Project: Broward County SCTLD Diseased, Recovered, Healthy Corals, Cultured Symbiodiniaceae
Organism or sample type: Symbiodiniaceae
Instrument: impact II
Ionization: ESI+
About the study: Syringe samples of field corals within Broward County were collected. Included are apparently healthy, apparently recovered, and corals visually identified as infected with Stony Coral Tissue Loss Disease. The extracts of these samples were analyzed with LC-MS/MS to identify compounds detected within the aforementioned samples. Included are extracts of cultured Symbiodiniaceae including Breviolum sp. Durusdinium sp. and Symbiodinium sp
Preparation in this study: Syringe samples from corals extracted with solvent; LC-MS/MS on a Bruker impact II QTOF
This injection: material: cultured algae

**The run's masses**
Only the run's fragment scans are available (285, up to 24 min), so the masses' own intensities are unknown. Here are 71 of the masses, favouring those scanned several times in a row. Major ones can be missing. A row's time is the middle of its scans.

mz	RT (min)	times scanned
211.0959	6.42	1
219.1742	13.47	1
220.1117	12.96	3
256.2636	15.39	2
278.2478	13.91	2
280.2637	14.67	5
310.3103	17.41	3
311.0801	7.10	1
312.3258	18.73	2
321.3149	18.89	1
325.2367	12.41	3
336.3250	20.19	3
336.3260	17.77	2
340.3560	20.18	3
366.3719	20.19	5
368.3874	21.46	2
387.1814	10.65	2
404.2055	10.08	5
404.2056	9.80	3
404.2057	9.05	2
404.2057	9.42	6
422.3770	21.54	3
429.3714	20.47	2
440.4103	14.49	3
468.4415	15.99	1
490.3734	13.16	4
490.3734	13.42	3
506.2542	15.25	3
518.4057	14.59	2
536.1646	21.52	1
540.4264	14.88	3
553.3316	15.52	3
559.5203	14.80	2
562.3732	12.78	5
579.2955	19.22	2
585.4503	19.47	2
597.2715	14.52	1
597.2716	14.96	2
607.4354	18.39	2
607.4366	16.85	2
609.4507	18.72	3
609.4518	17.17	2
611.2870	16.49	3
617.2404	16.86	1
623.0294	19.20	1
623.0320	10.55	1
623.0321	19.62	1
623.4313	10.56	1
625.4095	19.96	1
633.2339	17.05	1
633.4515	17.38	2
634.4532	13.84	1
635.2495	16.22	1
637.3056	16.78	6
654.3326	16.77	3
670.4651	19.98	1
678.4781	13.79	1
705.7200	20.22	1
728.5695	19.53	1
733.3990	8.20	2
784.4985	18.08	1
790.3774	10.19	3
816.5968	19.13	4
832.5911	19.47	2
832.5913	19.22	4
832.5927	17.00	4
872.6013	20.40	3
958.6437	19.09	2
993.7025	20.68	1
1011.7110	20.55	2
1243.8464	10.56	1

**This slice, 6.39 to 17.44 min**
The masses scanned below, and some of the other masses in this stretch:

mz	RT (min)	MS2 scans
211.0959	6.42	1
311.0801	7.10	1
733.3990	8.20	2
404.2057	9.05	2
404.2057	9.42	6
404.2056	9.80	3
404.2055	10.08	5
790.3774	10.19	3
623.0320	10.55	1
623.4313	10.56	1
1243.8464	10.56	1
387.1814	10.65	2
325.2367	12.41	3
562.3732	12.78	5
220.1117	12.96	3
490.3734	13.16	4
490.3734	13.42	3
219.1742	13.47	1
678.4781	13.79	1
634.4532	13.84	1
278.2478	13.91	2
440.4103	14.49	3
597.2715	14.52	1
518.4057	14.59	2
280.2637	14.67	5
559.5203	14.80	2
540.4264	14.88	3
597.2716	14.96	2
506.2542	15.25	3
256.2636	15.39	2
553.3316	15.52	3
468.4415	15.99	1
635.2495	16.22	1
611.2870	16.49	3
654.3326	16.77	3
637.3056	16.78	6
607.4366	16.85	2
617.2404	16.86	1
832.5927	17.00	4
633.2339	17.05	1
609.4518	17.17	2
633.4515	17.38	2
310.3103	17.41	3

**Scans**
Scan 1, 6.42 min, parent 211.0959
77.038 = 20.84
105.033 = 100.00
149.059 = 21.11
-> [M+H]+ of C11H14O4, probably 2-(2-Hydroxyethoxy)ethyl benzoate, O=C(OCCOCCO)c1ccccc1.
Assigned peaks:
77.038 C6H5+ phenyl
105.033 C7H5O+ benzoyl
149.059 C9H9O2+
Possible structures for C11H14O4 [M+H]+ (probability):
2-(2-Hydroxyethoxy)ethyl benzoate, O=C(OCCOCCO)c1ccccc1 75%
something else 25%

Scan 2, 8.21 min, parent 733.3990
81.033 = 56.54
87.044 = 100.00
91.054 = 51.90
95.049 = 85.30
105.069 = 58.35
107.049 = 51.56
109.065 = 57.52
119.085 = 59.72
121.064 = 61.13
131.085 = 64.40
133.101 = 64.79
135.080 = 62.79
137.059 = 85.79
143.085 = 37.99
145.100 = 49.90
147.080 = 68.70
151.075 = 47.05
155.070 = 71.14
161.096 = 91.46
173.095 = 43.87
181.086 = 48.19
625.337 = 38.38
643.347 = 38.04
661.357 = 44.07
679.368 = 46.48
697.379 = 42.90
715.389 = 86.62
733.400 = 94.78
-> Ranked ion formulas (unconfirmed): C36H61O15+ 0.58. Top candidate: [M+H]+ of C36H60O15. Under C36H61O15+: peaks explained: 715.389 C36H59O14+, 697.379 C36H57O13+, 679.368 C36H55O12+, 661.357 C36H53O11+, 625.337 C29H53O14+, 181.086 C10H13O3+, 173.095 C12H13O+, 161.096 C11H13O+, 155.070 C8H11O3+, 151.075 C9H11O2+, 147.080 C10H11O+, 145.100 C11H13+, 143.085 C11H11+, 137.059 C8H9O2+, 135.080 C9H11O+, 133.101 C10H13+, 131.085 C10H11+, 121.064 C8H9O+, 119.085 C9H11+, 109.065 C7H9O+, 107.049 C7H7O+, 105.069 C8H9+, 95.049 C6H7O+, 91.054 C7H7+, 87.044 C4H7O2+, 81.033 C5H5O+. Neutral losses: H2O to 715.389, 2 H2O to 697.379, 3 H2O to 679.368.

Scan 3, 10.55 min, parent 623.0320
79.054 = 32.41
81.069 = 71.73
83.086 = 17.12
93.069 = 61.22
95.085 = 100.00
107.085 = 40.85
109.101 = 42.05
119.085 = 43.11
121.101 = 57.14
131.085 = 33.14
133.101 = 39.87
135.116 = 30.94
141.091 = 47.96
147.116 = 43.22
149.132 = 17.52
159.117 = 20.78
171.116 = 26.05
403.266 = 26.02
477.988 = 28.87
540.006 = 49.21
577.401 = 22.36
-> Low-mass fragments fit 159.117 C12H15+, 149.132 C11H17+, 133.101 C10H13+, 131.085 C10H11+, 121.101 C9H13+, 119.085 C9H11+, 109.101 C8H13+, 107.085 C8H11+, 95.085 C7H11+, 83.086 C6H11+.

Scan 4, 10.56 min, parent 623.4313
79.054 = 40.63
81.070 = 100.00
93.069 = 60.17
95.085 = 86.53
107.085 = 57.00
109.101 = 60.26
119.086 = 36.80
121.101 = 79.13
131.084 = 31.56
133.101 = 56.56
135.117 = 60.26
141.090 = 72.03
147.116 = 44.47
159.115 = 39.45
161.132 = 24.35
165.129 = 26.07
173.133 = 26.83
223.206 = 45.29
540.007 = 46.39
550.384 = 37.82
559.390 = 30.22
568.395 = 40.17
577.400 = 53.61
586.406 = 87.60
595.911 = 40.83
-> Low-mass fragments fit 173.133 C13H17+, 135.117 C10H15+, 133.101 C10H13+, 121.101 C9H13+, 119.086 C9H11+, 109.101 C8H13+, 107.085 C8H11+, 95.085 C7H11+, 93.069 C7H9+, 81.070 C6H9+, 79.054 C6H7+.

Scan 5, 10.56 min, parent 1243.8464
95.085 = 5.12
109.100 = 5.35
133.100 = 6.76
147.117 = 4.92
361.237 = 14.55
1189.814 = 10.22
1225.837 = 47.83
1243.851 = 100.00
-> Neutral losses: H2O to 1225.837, 3 H2O to 1189.814. Low-mass fragments fit 147.117 C11H15+, 95.085 C7H11+.

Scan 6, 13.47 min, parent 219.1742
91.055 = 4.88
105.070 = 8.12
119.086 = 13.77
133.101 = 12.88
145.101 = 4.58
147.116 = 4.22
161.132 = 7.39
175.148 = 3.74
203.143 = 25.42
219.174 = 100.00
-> Ion formula C15H23O+; adduct and structure open.
Assigned peaks:
91.055 C7H7+
105.070 C8H9+
119.086 C9H11+
133.101 C10H13+
145.101 C11H13+
147.116 C11H15+
161.132 C12H17+
175.148 C13H19+
203.143 C14H19O+
219.174 precursor

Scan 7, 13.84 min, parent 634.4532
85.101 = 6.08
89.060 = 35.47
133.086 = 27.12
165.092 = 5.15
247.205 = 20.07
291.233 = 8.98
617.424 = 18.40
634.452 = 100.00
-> C33H60O10, [M+NH4]+: Nonoxynol-9 or an isomer (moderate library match). CCCCCCCCCc1ccc(OCCOCCOCCOCCOCCOCCOCCOCCOCCO)cc1.
Assigned peaks:
85.101 C6H13+
89.060 C4H9O2+
133.086 C6H13O3+
247.205 C17H27O+
291.233 C19H31O2+
617.424 C33H61O10+
634.452 precursor

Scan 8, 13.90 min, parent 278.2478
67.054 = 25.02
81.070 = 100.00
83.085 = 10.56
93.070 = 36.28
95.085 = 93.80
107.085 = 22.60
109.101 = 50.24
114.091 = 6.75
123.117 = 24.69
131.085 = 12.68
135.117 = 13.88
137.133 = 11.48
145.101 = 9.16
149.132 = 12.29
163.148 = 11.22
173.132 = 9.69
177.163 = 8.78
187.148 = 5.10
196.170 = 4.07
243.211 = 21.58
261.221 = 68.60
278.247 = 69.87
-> Ion formula C18H32NO+; adduct and structure open.
Assigned peaks:
67.054 C5H7+
81.070 C6H9+
83.085 C6H11+
93.070 C7H9+
95.085 C7H11+
107.085 C8H11+
109.101 C8H13+
114.091 C6H12NO+
123.117 C9H15+
131.085 C10H11+
135.117 C10H15+
137.133 C10H17+
145.101 C11H13+
149.132 C11H17+
163.148 C12H19+
177.163 C13H21+
196.170 C12H22NO+
243.211 C18H27+
261.221 C18H29O+
278.247 precursor

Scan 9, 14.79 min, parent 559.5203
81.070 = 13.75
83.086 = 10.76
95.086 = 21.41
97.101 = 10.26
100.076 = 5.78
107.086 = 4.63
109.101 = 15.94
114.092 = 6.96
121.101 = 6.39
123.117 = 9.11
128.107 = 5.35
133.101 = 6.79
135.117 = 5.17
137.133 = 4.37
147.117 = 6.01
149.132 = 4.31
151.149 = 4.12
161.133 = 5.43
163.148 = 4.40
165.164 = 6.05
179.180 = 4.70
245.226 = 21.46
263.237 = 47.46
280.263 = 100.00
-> Ion formula C36H67N2O2+; adduct and structure open.
Assigned peaks:
81.070 C6H9+
83.086 C6H11+
95.086 C7H11+
97.101 C7H13+
100.076 C5H10NO+
107.086 C8H11+
109.101 C8H13+
114.092 C6H12NO+
121.101 C9H13+
123.117 C9H15+
128.107 C7H14NO+
133.101 C10H13+
135.117 C10H15+
137.133 C10H17+
147.117 C11H15+
149.132 C11H17+
151.149 C11H19+
161.133 C12H17+
163.148 C12H19+
165.164 C12H21+
179.180 C13H23+
245.226 C18H29+
263.237 C18H31O+
280.263 C18H34NO+

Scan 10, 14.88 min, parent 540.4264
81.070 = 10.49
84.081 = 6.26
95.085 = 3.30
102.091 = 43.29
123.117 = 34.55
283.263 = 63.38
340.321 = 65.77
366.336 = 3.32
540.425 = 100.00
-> C31H58NO6+; most likely C31H57NO6 as [M+H]+. No structure assigned. Class: Fatty Acyls.
Assigned peaks:
81.070 C6H9+
84.081 C5H10N+
95.085 C7H11+
102.091 C5H12NO+
123.117 C9H15+
283.263 C18H35O2+
340.321 C21H42NO2+
366.336 C23H44NO2+
540.425 precursor
Possible structures for C31H57NO6 [M+H]+ (probability):
CCCCCCCCCCCCCCCC(=O)OCCN1C(C)(C)CC(OC(=O)CCC(=O)O)CC1(C)C (in silico) 23%
something else 77%

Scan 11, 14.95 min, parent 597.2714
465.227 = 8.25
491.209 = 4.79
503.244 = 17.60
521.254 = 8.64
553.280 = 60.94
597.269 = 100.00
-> Ranked ion formulas (unconfirmed): C33H41O10+ 0.17. Neutral losses: CO2 to 553.280, C5H8O4 to 465.227.

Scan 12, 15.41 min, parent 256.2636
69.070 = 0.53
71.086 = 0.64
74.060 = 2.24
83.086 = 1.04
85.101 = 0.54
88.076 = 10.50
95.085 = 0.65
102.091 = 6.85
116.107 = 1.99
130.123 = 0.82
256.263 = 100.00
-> [M+H]+, C16H33NO, CCCCCCCCCCCCCCCC(N)=O, Palmitamide [level 2] Chain, branch and double-bond positions are not determined. Class: Lipids and lipid-like molecules > Fatty Acyls.
Assigned peaks:
69.070 C5H9+
71.086 C5H11+
74.060 C3H8NO+
83.086 C6H11+
85.101 C6H13+
88.076 C4H10NO+
95.085 C7H11+
102.091 C5H12NO+
116.107 C6H14NO+
130.123 C7H16NO+
256.263 precursor

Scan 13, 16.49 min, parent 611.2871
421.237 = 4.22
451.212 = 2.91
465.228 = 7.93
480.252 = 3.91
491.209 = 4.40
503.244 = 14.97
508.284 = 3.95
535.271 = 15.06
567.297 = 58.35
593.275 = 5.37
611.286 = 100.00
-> C35H39N4O6+; most likely C35H38N4O6 as [M+H]+. No structure assigned. Class: Tetrapyrroles and derivatives.
Assigned peaks:
465.228 C29H29N4O2+
491.209 C30H27N4O3+
535.271 C33H35N4O3+
567.297 C34H39N4O4+
593.275 C35H37N4O5+
611.286 precursor
Possible structures for C35H38N4O6 [M+H]+ (probability):
CCC1c2cc3[nH]c4c(c3C)C(=O)C(C(=O)O)c4c3nc(cc4[nH]c(cc(n2)C1C)c(C(C)=O)c4C)C(C)C3CCC(=O)OC 19%
CCC1c2cc3[nH]c4c(c3C)C(=O)C(C(=O)OC)c4c3nc(cc4[nH]c(cc(n2)C1C)c(C(C)=O)c4C)C(C)C3CCC(=O)O 4%
something else 77%

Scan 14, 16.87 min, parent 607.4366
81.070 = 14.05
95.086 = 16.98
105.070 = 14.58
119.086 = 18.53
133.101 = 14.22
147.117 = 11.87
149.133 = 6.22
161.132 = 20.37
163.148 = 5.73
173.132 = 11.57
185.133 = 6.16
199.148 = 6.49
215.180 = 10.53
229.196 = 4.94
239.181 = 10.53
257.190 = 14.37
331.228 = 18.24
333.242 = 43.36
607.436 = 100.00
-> Best ion formula, uncertain: C39H59O5+.
Assigned peaks:
81.070 C6H9+
95.086 C7H11+
105.070 C8H9+
119.086 C9H11+
133.101 C10H13+
147.117 C11H15+
149.133 C11H17+
161.132 C12H17+
163.148 C12H19+
173.132 C13H17+
185.133 C14H17+
199.148 C15H19+
215.180 C16H23+
229.196 C17H25+
239.181 C18H23+
257.190 C18H25O+
331.228 C21H31O3+
333.242 C21H33O3+
607.436 precursor

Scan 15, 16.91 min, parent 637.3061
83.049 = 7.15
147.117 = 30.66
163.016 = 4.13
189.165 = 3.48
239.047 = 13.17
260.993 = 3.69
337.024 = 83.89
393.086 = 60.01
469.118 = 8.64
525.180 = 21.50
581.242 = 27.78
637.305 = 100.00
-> [M+H]+ of C33H50O8P2; best candidate, uncertain: CC(C)(C)c1ccc(OP2(=O)OCC3(CO2)COP(=O)(Oc2ccc(C(C)(C)C)cc2C(C)(C)C)OC3)c(C(C)(C)C)c1.
Assigned peaks:
83.049 C5H7O+
147.117 C11H15+
189.165 C14H21+
393.086 C15H23O8P2+
469.118 C21H27O8P2+
525.180 C25H35O8P2+
581.242 C29H43O8P2+
637.305 precursor
Possible structures for C33H50O8P2 [M+H]+ (probability):
CC(C)(C)c1ccc(OP2(=O)OCC3(CO2)COP(=O)(Oc2ccc(C(C)(C)C)cc2C(C)(C)C)OC3)c(C(C)(C)C)c1 64%
something else 36%

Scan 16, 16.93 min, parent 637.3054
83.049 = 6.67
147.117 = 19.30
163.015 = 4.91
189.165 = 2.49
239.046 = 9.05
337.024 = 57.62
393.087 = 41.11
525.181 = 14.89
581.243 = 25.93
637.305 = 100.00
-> [M+H]+ of C33H50O8P2; best candidate, uncertain: CC(C)(C)c1ccc(OP2(=O)OCC3(CO2)COP(=O)(Oc2ccc(C(C)(C)C)cc2C(C)(C)C)OC3)c(C(C)(C)C)c1.
Assigned peaks:
83.049 C5H7O+
147.117 C11H15+
163.015 C5H8O4P+
189.165 C14H21+
239.046 C11H12O4P+
393.087 C15H23O8P2+
525.181 C25H35O8P2+
581.243 C29H43O8P2+
637.305 precursor
Possible structures for C33H50O8P2 [M+H]+ (probability):
CC(C)(C)c1ccc(OP2(=O)OCC3(CO2)COP(=O)(Oc2ccc(C(C)(C)C)cc2C(C)(C)C)OC3)c(C(C)(C)C)c1 63%
something else 37%

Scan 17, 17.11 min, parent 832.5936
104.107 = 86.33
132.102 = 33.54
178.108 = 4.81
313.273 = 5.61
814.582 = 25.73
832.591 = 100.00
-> Neutral losses: H2O to 814.582. Low-mass fragments fit 104.107 C5H14NO+. Possible markers: 104.107 (choline).

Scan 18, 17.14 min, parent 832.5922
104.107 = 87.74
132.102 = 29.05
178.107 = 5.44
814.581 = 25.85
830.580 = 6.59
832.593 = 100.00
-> Neutral losses: H2O to 814.581. Low-mass fragments fit 104.107 C5H14NO+. Possible markers: 104.107 (choline).

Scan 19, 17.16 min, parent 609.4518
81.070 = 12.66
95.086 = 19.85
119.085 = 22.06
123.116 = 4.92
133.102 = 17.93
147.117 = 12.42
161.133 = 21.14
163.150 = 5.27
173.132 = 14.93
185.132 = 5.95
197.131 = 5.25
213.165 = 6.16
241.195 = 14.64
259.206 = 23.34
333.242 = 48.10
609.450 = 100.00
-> Best ion formula, uncertain: C39H61O5+.
Assigned peaks:
81.070 C6H9+
95.086 C7H11+
119.085 C9H11+
123.116 C9H15+
133.102 C10H13+
147.117 C11H15+
161.133 C12H17+
173.132 C13H17+
185.132 C14H17+
197.131 C15H17+
213.165 C16H21+
241.195 C18H25+
259.206 C18H27O+
333.242 C21H33O3+
609.450 precursor

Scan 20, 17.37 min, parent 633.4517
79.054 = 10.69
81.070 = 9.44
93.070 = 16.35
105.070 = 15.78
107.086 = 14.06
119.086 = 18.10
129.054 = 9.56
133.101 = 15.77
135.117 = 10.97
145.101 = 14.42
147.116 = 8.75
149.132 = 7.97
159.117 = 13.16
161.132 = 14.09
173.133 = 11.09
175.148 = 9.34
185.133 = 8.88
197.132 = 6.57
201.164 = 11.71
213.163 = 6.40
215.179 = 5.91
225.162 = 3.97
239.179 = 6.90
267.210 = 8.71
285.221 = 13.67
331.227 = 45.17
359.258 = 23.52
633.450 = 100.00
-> Best ion formula, uncertain: C41H61O5+.
Assigned peaks:
79.054 C6H7+
81.070 C6H9+
93.070 C7H9+
105.070 C8H9+
107.086 C8H11+
119.086 C9H11+
129.054 C6H9O3+
133.101 C10H13+
135.117 C10H15+
145.101 C11H13+
147.116 C11H15+
149.132 C11H17+
159.117 C12H15+
161.132 C12H17+
173.133 C13H17+
175.148 C13H19+
185.133 C14H17+
197.132 C15H17+
201.164 C15H21+
213.163 C16H21+
215.179 C16H23+
225.162 C17H21+
239.179 C18H23+
267.210 C20H27+
285.221 C20H29O+
331.227 C21H31O3+
359.258 C23H35O3+
633.450 precursor

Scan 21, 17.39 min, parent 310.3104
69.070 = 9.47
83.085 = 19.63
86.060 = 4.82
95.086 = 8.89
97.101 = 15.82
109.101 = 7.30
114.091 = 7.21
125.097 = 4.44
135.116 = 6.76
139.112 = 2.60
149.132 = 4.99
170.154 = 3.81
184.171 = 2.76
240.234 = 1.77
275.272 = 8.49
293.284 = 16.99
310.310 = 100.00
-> A weak lead: FA 20:1 amide, C20H39NO, [M+H]+.
Assigned peaks:
69.070 C5H9+
83.085 C6H11+
86.060 C4H8NO+
95.086 C7H11+
97.101 C7H13+
109.101 C8H13+
114.091 C6H12NO+
125.097 C8H13O+
135.116 C10H15+
139.112 C9H15O+
149.132 C11H17+
170.154 C10H20NO+
240.234 C15H30NO+
275.272 C20H35+
293.284 C20H37O+
310.310 precursor

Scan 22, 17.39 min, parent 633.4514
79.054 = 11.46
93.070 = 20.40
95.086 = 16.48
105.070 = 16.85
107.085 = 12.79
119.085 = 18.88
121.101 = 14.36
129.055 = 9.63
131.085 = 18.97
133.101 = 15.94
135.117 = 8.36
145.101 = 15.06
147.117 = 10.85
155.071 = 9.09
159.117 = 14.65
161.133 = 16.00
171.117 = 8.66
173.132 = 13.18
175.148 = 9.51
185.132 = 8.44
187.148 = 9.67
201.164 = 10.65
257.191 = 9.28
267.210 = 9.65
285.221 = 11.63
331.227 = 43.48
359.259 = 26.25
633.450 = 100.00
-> Best ion formula, uncertain: C41H61O5+.
Assigned peaks:
79.054 C6H7+
93.070 C7H9+
95.086 C7H11+
105.070 C8H9+
107.085 C8H11+
119.085 C9H11+
121.101 C9H13+
129.055 C6H9O3+
131.085 C10H11+
133.101 C10H13+
135.117 C10H15+
145.101 C11H13+
147.117 C11H15+
155.071 C8H11O3+
159.117 C12H15+
161.133 C12H17+
171.117 C13H15+
173.132 C13H17+
175.148 C13H19+
185.132 C14H17+
187.148 C14H19+
201.164 C15H21+
257.191 C18H25O+
267.210 C20H27+
285.221 C20H29O+
331.227 C21H31O3+
359.259 C23H35O3+
633.450 precursor

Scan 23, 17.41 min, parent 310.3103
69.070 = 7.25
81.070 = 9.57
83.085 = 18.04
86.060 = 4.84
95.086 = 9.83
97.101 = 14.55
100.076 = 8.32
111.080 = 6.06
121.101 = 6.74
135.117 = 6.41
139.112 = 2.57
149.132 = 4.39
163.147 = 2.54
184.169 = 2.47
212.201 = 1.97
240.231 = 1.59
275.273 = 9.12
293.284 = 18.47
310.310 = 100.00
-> C20H40NO+; most likely C20H39NO as [M+H]+. No structure assigned.
Assigned peaks:
69.070 C5H9+
81.070 C6H9+
83.085 C6H11+
86.060 C4H8NO+
95.086 C7H11+
97.101 C7H13+
100.076 C5H10NO+
111.080 C7H11O+
121.101 C9H13+
135.117 C10H15+
139.112 C9H15O+
149.132 C11H17+
163.147 C12H19+
184.169 C11H22NO+
212.201 C13H26NO+
240.231 C15H30NO+
275.273 C20H35+
293.284 C20H37O+
310.310 precursor

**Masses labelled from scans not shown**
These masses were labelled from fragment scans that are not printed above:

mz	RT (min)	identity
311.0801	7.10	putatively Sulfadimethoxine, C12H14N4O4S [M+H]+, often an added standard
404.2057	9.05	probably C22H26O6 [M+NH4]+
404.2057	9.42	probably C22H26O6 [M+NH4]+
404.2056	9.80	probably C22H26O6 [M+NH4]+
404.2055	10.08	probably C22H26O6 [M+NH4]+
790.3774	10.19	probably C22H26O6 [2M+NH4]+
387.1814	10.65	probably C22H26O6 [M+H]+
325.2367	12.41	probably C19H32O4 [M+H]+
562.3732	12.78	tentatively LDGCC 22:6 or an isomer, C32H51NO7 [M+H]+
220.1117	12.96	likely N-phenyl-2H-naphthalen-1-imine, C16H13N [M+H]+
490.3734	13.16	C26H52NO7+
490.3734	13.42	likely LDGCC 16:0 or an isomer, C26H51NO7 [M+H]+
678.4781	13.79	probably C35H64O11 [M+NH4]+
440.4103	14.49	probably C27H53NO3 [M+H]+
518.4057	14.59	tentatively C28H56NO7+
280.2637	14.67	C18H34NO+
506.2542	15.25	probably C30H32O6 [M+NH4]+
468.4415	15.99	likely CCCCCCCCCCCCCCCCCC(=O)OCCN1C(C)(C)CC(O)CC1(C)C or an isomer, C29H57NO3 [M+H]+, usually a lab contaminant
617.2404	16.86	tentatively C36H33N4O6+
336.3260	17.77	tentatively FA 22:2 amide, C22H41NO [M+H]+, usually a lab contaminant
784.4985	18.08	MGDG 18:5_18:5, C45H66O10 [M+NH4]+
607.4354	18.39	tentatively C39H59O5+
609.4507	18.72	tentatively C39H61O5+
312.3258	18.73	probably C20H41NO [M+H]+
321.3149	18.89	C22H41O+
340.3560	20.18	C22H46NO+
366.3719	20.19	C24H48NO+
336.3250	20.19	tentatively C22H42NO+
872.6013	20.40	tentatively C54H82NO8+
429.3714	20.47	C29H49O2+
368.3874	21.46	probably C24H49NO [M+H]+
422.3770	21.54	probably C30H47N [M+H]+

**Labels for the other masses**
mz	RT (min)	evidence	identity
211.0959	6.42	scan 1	likely 2-(2-Hydroxyethoxy)ethyl benzoate, C11H14O4 [M+H]+, usually a lab contaminant
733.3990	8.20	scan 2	unassigned
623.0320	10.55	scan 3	unassigned
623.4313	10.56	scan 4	unassigned
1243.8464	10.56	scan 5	unassigned
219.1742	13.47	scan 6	C15H23O+
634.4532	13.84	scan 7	tentatively Nonoxynol-9 or an isomer, C33H60O10 [M+NH4]+, usually a lab contaminant
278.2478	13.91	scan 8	C18H32NO+
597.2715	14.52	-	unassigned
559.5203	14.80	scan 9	C36H67N2O2+
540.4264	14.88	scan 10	probably C31H57NO6 [M+H]+
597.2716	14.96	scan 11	unassigned
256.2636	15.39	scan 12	putatively Palmitamide or an isomer, C16H33NO [M+H]+, usually a lab contaminant
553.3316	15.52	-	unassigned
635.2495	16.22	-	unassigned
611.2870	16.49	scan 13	probably C35H38N4O6 [M+H]+
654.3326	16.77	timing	probably [M+NH4]+ of the molecule that gives 637.3056 (C33H50O8P2), usually a lab contaminant
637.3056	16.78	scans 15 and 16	tentatively CC(C)(C)c1ccc(OP2(=O)OCC3(CO2)COP(=O)(Oc2ccc(C(C)(C)C)cc2C(C)(C)C)OC3)c(C(C)(C)C)c1, C33H50O8P2 [M+H]+, usually a lab contaminant
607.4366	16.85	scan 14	tentatively C39H59O5+
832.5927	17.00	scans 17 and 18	unassigned
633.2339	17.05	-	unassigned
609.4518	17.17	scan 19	tentatively C39H61O5+
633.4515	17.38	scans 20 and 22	tentatively C41H61O5+
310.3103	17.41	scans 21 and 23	tentatively FA 20:1 amide, C20H39NO [M+H]+
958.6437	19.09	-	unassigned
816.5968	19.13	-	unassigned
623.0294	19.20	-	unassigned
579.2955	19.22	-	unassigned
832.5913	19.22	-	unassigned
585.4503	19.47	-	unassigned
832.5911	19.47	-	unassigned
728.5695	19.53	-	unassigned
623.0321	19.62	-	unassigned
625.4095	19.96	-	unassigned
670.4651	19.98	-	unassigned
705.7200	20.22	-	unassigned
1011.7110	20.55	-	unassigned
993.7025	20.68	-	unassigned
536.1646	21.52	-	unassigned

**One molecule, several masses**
- At 16.78 min, 2 masses probably come from one molecule, tentatively CC(C)(C)c1ccc(OP2(=O)OCC3(CO2)COP(=O)(Oc2ccc(C(C)(C)C)cc2C(C)(C)C)OC3)c(C(C)(C)C)c1 (C33H50O8P2), usually a lab contaminant: 637.3056 [M+H]+ and 654.3326 [M+NH4]+.